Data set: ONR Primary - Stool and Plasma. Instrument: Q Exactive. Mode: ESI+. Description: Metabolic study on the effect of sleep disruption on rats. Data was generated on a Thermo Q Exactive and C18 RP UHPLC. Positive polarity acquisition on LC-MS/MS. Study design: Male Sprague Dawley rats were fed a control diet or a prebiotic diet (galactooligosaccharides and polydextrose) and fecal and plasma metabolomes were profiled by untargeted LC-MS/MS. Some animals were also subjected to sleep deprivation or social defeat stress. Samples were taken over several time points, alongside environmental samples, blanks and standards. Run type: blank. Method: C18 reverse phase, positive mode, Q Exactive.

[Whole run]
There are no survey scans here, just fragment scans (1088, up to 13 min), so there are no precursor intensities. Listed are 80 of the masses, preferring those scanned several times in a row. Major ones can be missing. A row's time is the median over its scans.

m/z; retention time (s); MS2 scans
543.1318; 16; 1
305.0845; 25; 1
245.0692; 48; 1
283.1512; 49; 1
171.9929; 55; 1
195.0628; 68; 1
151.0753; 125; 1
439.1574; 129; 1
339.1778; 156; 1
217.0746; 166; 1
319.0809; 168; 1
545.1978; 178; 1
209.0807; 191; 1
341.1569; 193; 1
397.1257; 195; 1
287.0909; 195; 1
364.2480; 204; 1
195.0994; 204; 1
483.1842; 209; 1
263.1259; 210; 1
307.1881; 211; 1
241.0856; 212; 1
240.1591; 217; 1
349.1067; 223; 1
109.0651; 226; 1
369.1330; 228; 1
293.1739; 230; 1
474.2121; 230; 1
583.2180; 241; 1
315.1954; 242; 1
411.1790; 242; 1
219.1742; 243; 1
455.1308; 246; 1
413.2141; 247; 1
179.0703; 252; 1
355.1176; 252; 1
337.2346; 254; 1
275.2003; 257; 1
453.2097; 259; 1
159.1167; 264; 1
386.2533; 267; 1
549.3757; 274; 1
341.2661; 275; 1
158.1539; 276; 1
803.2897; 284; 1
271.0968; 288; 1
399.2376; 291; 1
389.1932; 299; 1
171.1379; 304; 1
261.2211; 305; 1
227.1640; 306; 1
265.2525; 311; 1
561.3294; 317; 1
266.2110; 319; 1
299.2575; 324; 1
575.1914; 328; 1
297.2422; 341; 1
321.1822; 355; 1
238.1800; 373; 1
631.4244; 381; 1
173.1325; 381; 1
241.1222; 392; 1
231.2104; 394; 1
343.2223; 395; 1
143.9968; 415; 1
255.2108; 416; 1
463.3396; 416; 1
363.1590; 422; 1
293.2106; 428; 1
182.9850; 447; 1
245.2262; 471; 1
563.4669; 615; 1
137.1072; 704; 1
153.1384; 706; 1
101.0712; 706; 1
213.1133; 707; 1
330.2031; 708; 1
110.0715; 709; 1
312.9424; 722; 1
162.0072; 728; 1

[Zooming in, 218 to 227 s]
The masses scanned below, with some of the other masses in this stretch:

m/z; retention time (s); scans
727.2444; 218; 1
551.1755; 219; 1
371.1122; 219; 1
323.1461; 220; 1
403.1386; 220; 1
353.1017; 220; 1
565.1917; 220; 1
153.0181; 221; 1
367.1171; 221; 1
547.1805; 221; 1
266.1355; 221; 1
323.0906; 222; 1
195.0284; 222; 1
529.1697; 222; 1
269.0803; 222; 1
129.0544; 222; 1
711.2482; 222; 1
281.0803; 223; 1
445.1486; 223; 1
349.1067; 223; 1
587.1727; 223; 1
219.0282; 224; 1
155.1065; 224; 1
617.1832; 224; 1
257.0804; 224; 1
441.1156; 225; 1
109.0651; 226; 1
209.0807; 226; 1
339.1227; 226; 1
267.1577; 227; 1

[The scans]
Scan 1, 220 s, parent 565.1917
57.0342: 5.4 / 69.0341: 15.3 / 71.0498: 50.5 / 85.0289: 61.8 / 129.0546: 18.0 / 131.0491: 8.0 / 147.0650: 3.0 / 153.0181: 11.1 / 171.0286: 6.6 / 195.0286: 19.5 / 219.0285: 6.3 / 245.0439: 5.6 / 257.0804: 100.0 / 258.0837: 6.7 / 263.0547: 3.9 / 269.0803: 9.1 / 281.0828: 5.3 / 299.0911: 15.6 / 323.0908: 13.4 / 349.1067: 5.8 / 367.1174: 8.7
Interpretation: Tentatively CC1OC(OCC2OC(Oc3cc(O)c4c(c3)OC(c3ccccc3)CC4=O)C(O)C(O)C2O)C(O)C(O)C1O or a related isomer (C27H32O13, [M+H]+). (p = 0.53). Class: Flavonoids.
Fragment ions: 367.1174 = C21H19O6+ (C6H14O7 lost) | 323.0908 = C19H15O5+ | 299.0911 = C17H15O5+ | 269.0803 = C16H13O4+ | 257.0804 = C15H13O4+ | 245.0439 = C13H9O5+ | 219.0285 = C11H7O5+ | 195.0286 = C9H7O5+ | 171.0286 = C7H7O5+ | 153.0181 = C7H5O4+ | 131.0491 = C9H7O+ | 129.0546 = C6H9O3+ | 85.0289 = C4H5O2+ | 71.0498 = C4H7O+ | 69.0341 = C4H5O+ | 57.0342 = C3H5O+
Ranked candidates for C27H32O13 [M+H]+: CC1OC(OCC2OC(Oc3cc(O)c4c(c3)OC(c3ccccc3)CC4=O)C(O)C(O)C2O)C(O)C(O)C1O, p=0.33 | Pinocembrin 7-rhamnosylglucoside, CC1OC(OC2C(Oc3cc(O)c4c(c3)OC(c3ccccc3)CC4=O)OC(CO)C(O)C2O)C(O)C(O)C1O, p=0.11 | not listed, p=0.56

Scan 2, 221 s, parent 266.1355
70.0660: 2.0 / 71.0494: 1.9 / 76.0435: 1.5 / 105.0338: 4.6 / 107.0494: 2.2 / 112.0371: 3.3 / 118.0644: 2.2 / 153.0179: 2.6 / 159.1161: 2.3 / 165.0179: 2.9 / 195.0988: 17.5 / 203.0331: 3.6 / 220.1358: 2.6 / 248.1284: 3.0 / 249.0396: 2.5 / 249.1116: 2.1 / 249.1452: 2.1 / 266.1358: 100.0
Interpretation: Tentative composition C12H21NNaO4+. This ion alone may not settle the call. (p = 0.77).
Fragment ions: 266.1358 = C12H21NNaO4+ (precursor) | 195.0988 = C9H16NaO3+ (C3H5NO lost) | 118.0644 = C8H8N+ | 112.0371 = C3H7NNaO2+ (C9H14O2 lost) | 107.0494 = C7H7O+ | 105.0338 = C7H5O+ | 71.0494 = C4H7O+ (C8H14NNaO3 lost) | 70.0660 = C4H8N+ (C8H13NaO4 lost)

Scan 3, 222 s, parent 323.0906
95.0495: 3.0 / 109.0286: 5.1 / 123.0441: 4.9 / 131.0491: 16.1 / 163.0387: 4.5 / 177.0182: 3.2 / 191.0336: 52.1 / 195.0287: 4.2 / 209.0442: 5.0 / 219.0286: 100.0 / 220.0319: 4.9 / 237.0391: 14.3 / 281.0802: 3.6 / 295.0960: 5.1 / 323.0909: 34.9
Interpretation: By mass alone: 109.0286 C6H5O2+. Tentative formulas, best first: C11H19N2O7S+ 0.50; C19H15O5+ 0.46. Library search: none.

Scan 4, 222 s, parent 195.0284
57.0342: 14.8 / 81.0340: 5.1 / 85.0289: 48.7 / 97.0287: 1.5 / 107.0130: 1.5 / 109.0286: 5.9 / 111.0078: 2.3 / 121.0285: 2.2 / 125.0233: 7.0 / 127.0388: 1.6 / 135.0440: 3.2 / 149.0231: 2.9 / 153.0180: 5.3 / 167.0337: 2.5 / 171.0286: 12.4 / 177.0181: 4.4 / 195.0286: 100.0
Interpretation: Ion C9H7O5+, likely [M+H]+ of C9H6O5; structure open.

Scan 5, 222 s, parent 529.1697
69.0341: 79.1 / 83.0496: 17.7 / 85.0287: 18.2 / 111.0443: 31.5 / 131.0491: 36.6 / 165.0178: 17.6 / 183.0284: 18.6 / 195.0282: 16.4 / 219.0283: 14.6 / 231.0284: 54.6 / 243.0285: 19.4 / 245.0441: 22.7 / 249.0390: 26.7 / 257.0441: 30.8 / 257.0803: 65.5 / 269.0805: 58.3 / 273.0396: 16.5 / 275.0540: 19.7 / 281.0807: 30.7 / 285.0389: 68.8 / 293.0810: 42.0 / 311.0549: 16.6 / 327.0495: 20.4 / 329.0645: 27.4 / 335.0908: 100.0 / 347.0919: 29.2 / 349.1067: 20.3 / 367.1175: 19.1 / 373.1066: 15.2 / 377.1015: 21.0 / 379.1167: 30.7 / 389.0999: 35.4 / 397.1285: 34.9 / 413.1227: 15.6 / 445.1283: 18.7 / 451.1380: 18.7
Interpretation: Tentative composition C27H29O11+. (p = 0.78).
Fragment ions: 451.1380 = C25H23O8+ (C2H6O3 lost) | 445.1283 = C26H21O7+ | 413.1227 = C22H21O8+ (C5H8O3 lost) | 397.1285 = C22H21O7+ (C5H8O4 lost) | 377.1015 = C22H17O6+ (C5H12O5 lost) | 367.1175 = C21H19O6+ (C6H10O5 lost) | 349.1067 = C21H17O5+ (C6H12O6 lost) | 347.0919 = C21H15O5+ (C6H14O6 lost) | 335.0908 = C20H15O5+ (C7H14O6 lost) | 327.0495 = C17H11O7+ | 311.0549 = C17H11O6+ | 293.0810 = C18H13O4+ | 285.0389 = C15H9O6+ | 281.0807 = C17H13O4+ | 273.0396 = C14H9O6+ | 269.0805 = C16H13O4+ | 257.0803 = C15H13O4+ | 257.0441 = C14H9O5+ | 249.0390 = C12H9O6+ | 245.0441 = C13H9O5+ | 243.0285 = C13H7O5+ | 231.0284 = C12H7O5+ | 219.0283 = C11H7O5+ | 195.0282 = C9H7O5+ | 183.0284 = C8H7O5+ | 165.0178 = C8H5O4+ | 131.0491 = C9H7O+ | 111.0443 = C6H7O2+ | 85.0287 = C4H5O2+ | 83.0496 = C5H7O+ | 69.0341 = C4H5O+

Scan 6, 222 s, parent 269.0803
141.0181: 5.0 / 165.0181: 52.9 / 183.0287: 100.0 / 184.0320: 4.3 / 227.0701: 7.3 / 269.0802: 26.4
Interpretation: Tentative composition C16H13O4+. Some main peaks are unassigned, so the spectrum may be mixed.

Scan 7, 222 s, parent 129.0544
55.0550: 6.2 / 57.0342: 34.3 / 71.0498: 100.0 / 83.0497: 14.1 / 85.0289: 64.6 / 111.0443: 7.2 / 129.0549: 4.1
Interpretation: Composition C6H9O3+; not identified further. (p = 1.00).
Fragment ions: 129.0549 = C6H9O3+ (precursor) | 111.0443 = C6H7O2+ (H2O lost) | 85.0289 = C4H5O2+ (C2H4O lost) | 83.0497 = C5H7O+ (CH2O2 lost) | 71.0498 = C4H7O+ (C2H2O2 lost) | 57.0342 = C3H5O+ (C3H4O2 lost) | 55.0550 = C4H7+ (C2H2O3 lost)

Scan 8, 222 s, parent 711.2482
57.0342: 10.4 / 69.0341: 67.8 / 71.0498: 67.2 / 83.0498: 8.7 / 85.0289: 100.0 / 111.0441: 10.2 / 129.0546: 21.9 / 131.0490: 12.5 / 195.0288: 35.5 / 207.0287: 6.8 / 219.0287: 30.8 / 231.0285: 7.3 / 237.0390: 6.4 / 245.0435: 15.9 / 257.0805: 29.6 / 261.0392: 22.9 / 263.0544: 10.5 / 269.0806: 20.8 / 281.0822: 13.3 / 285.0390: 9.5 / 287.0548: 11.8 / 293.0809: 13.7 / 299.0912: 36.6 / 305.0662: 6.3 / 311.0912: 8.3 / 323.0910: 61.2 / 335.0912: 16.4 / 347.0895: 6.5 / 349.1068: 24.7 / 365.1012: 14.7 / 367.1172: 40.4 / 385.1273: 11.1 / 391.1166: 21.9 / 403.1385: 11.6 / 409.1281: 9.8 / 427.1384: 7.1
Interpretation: Ion C33H43O17+, likely [M+H]+ of C33H42O17; structure open. (p = 0.71).
Fragment ions: 427.1384 = C23H23O8+ | 409.1281 = C23H21O7+ | 403.1385 = C21H23O8+ | 367.1172 = C21H19O6+ | 349.1068 = C21H17O5+ | 335.0912 = C20H15O5+ | 323.0910 = C19H15O5+ | 311.0912 = C18H15O5+ | 305.0662 = C15H13O7+ | 299.0912 = C17H15O5+ | 293.0809 = C18H13O4+ | 287.0548 = C15H11O6+ | 285.0390 = C15H9O6+ | 281.0822 = C17H13O4+ | 269.0806 = C16H13O4+ | 263.0544 = C13H11O6+ | 261.0392 = C13H9O6+ | 257.0805 = C15H13O4+ | 237.0390 = C11H9O6+ | 231.0285 = C12H7O5+ | 219.0287 = C11H7O5+ | 207.0287 = C10H7O5+ | 195.0288 = C9H7O5+ | 131.0490 = C9H7O+ | 129.0546 = C6H9O3+ | 111.0441 = C6H7O2+ | 85.0289 = C4H5O2+ | 83.0498 = C5H7O+ | 71.0498 = C4H7O+ | 69.0341 = C4H5O+ | 57.0342 = C3H5O+
Ranked candidates for C33H42O17 [M+H]+: CC1OC(OCC2OC(Oc3cc(O)c4c(c3)OC(c3ccccc3)CC4=O)C(OC3OC(C)C(O)C(O)C3O)C(O)C2O)C(O)C(O)C1O, p=0.39 | not listed, p=0.61

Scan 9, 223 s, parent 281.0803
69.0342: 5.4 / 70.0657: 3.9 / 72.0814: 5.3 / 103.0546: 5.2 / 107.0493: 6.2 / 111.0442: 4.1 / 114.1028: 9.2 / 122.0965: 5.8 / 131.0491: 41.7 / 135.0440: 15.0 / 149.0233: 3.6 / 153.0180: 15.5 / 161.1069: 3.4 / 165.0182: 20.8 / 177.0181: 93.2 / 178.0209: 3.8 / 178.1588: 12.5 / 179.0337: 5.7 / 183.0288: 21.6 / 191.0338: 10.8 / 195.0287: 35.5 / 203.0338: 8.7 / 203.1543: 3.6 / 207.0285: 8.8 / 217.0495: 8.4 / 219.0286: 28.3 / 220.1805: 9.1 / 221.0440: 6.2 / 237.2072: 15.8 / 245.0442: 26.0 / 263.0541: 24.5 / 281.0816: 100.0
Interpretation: Tentative composition C17H13O4+. (p = 0.56).
Fragment ions: 281.0816 = C17H13O4+ (precursor) | 217.0495 = C12H9O4+ (C5H4 lost) | 203.0338 = C11H7O4+ (C6H6 lost) | 191.0338 = C10H7O4+ (C7H6 lost) | 179.0337 = C9H7O4+ (C8H6 lost) | 177.0181 = C9H5O4+ (C8H8 lost) | 165.0182 = C8H5O4+ (C9H8 lost) | 153.0180 = C7H5O4+ (C10H8 lost) | 135.0440 = C8H7O2+ (C9H6O2 lost) | 131.0491 = C9H7O+ (C8H6O3 lost) | 111.0442 = C6H7O2+ (C11H6O2 lost) | 107.0493 = C7H7O+ (C10H6O3 lost) | 103.0546 = C8H7+ (C9H6O4 lost) | 69.0342 = C4H5O+

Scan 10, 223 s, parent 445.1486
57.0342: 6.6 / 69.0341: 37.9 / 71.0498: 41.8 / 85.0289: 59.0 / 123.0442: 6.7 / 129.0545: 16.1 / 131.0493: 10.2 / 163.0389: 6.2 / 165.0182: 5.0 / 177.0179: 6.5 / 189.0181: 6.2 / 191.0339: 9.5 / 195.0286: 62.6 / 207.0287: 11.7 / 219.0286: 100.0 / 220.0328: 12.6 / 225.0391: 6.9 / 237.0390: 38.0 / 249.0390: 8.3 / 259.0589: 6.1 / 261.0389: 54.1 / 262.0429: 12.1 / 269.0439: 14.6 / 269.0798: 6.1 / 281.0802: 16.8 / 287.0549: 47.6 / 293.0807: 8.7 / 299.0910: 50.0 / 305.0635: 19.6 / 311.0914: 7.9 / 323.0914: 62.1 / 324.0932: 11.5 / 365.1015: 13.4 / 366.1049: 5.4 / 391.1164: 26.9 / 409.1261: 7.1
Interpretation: Tentative composition C23H25O9+. (p = 0.55).
Fragment ions: 365.1015 = C21H17O6+ | 323.0914 = C19H15O5+ (C4H10O4 lost) | 311.0914 = C18H15O5+ (C5H10O4 lost) | 299.0910 = C17H15O5+ (C6H10O4 lost) | 293.0807 = C18H13O4+ (C5H12O5 lost) | 287.0549 = C15H11O6+ (C8H14O3 lost) | 269.0439 = C15H9O5+ (C8H16O4 lost) | 261.0389 = C13H9O6+ (C10H16O3 lost) | 249.0390 = C12H9O6+ (C11H16O3 lost) | 237.0390 = C11H9O6+ | 225.0391 = C10H9O6+ | 219.0286 = C11H7O5+ | 207.0287 = C10H7O5+ | 195.0286 = C9H7O5+ | 191.0339 = C10H7O4+ | 177.0179 = C9H5O4+ | 165.0182 = C8H5O4+ | 163.0389 = C9H7O3+ | 131.0493 = C9H7O+ | 129.0545 = C6H9O3+ | 123.0442 = C7H7O2+ | 85.0289 = C4H5O2+ | 71.0498 = C4H7O+ | 69.0341 = C4H5O+ | 57.0342 = C3H5O+

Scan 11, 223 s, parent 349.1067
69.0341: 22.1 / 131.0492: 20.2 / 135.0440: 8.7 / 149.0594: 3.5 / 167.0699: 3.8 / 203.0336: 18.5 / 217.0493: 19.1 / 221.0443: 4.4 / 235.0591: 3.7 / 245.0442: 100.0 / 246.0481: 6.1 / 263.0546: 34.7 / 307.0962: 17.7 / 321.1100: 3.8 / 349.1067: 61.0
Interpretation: Ion C21H17O5+, likely [M+H]+ of C21H16O5; structure open. (p = 0.82).
Fragment ions: 349.1067 = C21H17O5+ (precursor) | 307.0962 = C19H15O4+ (C2H2O lost) | 245.0442 = C13H9O5+ (C8H8 lost) | 221.0443 = C11H9O5+ (C10H8 lost) | 217.0493 = C12H9O4+ (C9H8O lost) | 203.0336 = C11H7O4+ (C10H10O lost) | 135.0440 = C8H7O2+ | 131.0492 = C9H7O+ | 69.0341 = C4H5O+

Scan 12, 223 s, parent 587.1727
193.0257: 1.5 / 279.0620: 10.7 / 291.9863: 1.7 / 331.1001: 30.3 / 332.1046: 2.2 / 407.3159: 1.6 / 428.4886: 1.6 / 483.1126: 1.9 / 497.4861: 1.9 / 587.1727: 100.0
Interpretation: Appears at about the same time as scan 1, and together they fit one molecule, C27H32O13, as [M+H]+ there and [M+Na]+ here. The ion is then C27H32NaO13+.
Fragment ions: 587.1727 = C27H32NaO13+ (precursor) | 331.1001 = C12H20NaO9+ | 193.0257 = C11H6NaO2+
Ranked candidates for C27H32O13 [M+Na]+: CC1OC(OCC2OC(Oc3cc(O)c4c(c3)OC(c3ccccc3)CC4=O)C(O)C(O)C2O)C(O)C(O)C1O, p=0.48 | Pinocembrin 7-rhamnosylglucoside, CC1OC(OC2C(Oc3cc(O)c4c(c3)OC(c3ccccc3)CC4=O)OC(CO)C(O)C2O)C(O)C(O)C1O, p=0.14 | CC1OC(OC2C(O)C(CO)OC(Oc3cc(O)c4c(c3)OC(c3ccccc3)CC4=O)C2O)C(O)C(O)C1O, p=0.04 | not listed, p=0.34

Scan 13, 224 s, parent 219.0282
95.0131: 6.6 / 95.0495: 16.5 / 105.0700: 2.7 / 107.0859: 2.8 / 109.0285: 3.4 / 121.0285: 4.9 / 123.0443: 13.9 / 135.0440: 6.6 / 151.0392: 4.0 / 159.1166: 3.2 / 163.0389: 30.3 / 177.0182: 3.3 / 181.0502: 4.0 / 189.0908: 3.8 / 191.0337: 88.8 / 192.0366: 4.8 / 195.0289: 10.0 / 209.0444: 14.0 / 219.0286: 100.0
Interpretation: Mass differences fit CO to 191.0337. Tentative formulas, best first: C11H7O5+ 0.56. The first would be C11H6O5 as [M+H]+. If C11H7O5+: fragment formulas: 191.0337 C10H7O4+, 163.0389 C9H7O3+, 135.0440 C8H7O2+, 121.0285 C7H5O2+, 95.0131 C5H3O2+. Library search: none.

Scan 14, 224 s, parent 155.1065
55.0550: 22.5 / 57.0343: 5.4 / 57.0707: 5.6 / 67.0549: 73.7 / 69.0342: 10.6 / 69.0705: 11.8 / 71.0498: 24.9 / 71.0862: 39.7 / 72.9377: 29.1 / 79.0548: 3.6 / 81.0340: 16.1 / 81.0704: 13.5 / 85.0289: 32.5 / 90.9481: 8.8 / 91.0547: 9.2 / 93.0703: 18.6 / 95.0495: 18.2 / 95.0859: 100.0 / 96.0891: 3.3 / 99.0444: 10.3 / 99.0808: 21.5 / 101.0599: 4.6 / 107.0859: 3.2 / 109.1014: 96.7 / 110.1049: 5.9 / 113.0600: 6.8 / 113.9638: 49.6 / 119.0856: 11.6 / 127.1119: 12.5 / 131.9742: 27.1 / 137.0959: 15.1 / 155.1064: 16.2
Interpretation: Composition C9H15O2+; not identified further. (p = 1.00).
Fragment ions: 155.1064 = C9H15O2+ (precursor) | 137.0959 = C9H13O+ (H2O lost) | 127.1119 = C8H15O+ (CO lost) | 119.0856 = C9H11+ (2 H2O lost) | 113.0600 = C6H9O2+ (C3H6 lost) | 109.1014 = C8H13+ (CH2O2 lost) | 101.0599 = C5H9O2+ (C4H6 lost) | 99.0808 = C6H11O+ (C3H4O lost) | 99.0444 = C5H7O2+ (C4H8 lost) | 95.0859 = C7H11+ (C2H4O2 lost) | 95.0495 = C6H7O+ (C3H8O lost) | 93.0703 = C7H9+ (C2H6O2 lost) | 91.0547 = C7H7+ | 85.0289 = C4H5O2+ (C5H10 lost) | 81.0704 = C6H9+ (C3H6O2 lost) | 81.0340 = C5H5O+ (C4H10O lost) | 71.0862 = C5H11+ (C4H4O2 lost) | 71.0498 = C4H7O+ (C5H8O lost) | 69.0705 = C5H9+ (C4H6O2 lost) | 69.0342 = C4H5O+ (C5H10O lost) | 67.0549 = C5H7+ (C4H8O2 lost) | 57.0707 = C4H9+ (C5H6O2 lost) | 57.0343 = C3H5O+ (C6H10O lost) | 55.0550 = C4H7+ (C5H8O2 lost)
Ranked candidates: 5-pentyl-3H-furan-2-one, CCCCCC1=CCC(=O)O1 as [M+H]+, p=0.10 | 4-oxononanoic acid, CCCCCC(=O)CCC(=O)O as [M+H-H2O]+, p=0.06 | not listed, p=0.84

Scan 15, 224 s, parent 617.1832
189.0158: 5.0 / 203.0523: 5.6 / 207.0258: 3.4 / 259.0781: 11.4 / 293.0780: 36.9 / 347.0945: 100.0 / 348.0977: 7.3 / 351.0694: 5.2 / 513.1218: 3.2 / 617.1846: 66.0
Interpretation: Ion C28H34NaO14+, likely [M+Na]+ of C28H34O14; structure open. (p = 0.98).
Fragment ions: 617.1846 = C28H34NaO14+ (precursor) | 351.0694 = C14H16NaO9+ | 347.0945 = C12H20NaO10+ | 293.0780 = C16H14NaO4+ | 203.0523 = C6H12NaO6+ | 189.0158 = C8H6NaO4+
Ranked candidates for C28H34O14 [M+Na]+: COc1cc2c(c(OC3OC(COC4OC(CO)C(O)C(O)C4O)C(O)C(O)C3O)c1)C(=O)CC(c1ccccc1)O2 (in silico), p=0.17 | not listed, p=0.83

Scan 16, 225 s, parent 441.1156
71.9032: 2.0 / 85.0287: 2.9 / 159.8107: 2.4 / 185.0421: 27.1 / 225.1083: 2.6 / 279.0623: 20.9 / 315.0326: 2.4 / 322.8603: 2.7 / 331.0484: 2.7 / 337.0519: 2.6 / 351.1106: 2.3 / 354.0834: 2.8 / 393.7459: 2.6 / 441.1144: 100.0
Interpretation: Composition C21H22NaO9+; not identified further. (p = 0.98).
Fragment ions: 441.1144 = C21H22NaO9+ (precursor) | 279.0623 = C15H12NaO4+ (C6H10O5 lost) | 185.0421 = C6H10NaO5+ | 85.0287 = C4H5O2+

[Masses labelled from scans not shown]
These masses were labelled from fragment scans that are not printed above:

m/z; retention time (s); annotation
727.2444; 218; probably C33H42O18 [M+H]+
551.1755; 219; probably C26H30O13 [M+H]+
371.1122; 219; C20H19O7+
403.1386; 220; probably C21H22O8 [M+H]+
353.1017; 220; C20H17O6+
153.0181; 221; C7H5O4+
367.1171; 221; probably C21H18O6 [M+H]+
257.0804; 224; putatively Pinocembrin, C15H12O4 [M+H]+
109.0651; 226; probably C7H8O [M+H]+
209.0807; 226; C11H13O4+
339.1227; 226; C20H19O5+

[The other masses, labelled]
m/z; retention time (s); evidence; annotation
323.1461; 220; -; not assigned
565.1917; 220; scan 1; tentatively CC1OC(OCC2OC(Oc3cc(O)c4c(c3)OC(c3ccccc3)CC4=O)C(O)C(O)C2O)C(O)C(O)C1O or an isomer, C27H32O13 [M+H]+
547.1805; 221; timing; probably [M+H-H2O]+ of the molecule that gives 565.1917 (C27H32O13)
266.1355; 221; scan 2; tentatively C12H21NNaO4+
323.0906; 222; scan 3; not assigned
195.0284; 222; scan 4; probably C9H6O5 [M+H]+
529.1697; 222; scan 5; tentatively C27H29O11+
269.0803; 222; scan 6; tentatively C16H13O4+ (the spectrum may be mixed)
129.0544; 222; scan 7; C6H9O3+
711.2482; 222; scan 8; probably C33H42O17 [M+H]+
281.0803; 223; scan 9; tentatively C17H13O4+
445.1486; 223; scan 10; tentatively C23H25O9+
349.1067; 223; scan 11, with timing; probably [M+H-H2O]+ of the molecule that gives 367.1171 (C21H18O6)
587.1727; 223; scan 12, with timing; probably [M+Na]+ of the molecule that gives 565.1917 (C27H32O13)
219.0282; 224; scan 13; not assigned
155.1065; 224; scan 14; C9H15O2+
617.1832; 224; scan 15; probably C28H34O14 [M+Na]+
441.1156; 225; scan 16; C21H22NaO9+
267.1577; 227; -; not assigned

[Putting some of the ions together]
- At 220 s, 3 masses probably come from one molecule, tentatively CC1OC(OCC2OC(Oc3cc(O)c4c(c3)OC(c3ccccc3)CC4=O)C(O)C(O)C2O)C(O)C(O)C1O or an isomer (C27H32O13): 565.1917 [M+H]+, 587.1727 [M+Na]+ and 547.1805 [M+H-H2O]+.
- At 221 s, 2 masses probably come from one molecule, C21H18O6: 367.1171 [M+H]+ and 349.1067 [M+H-H2O]+.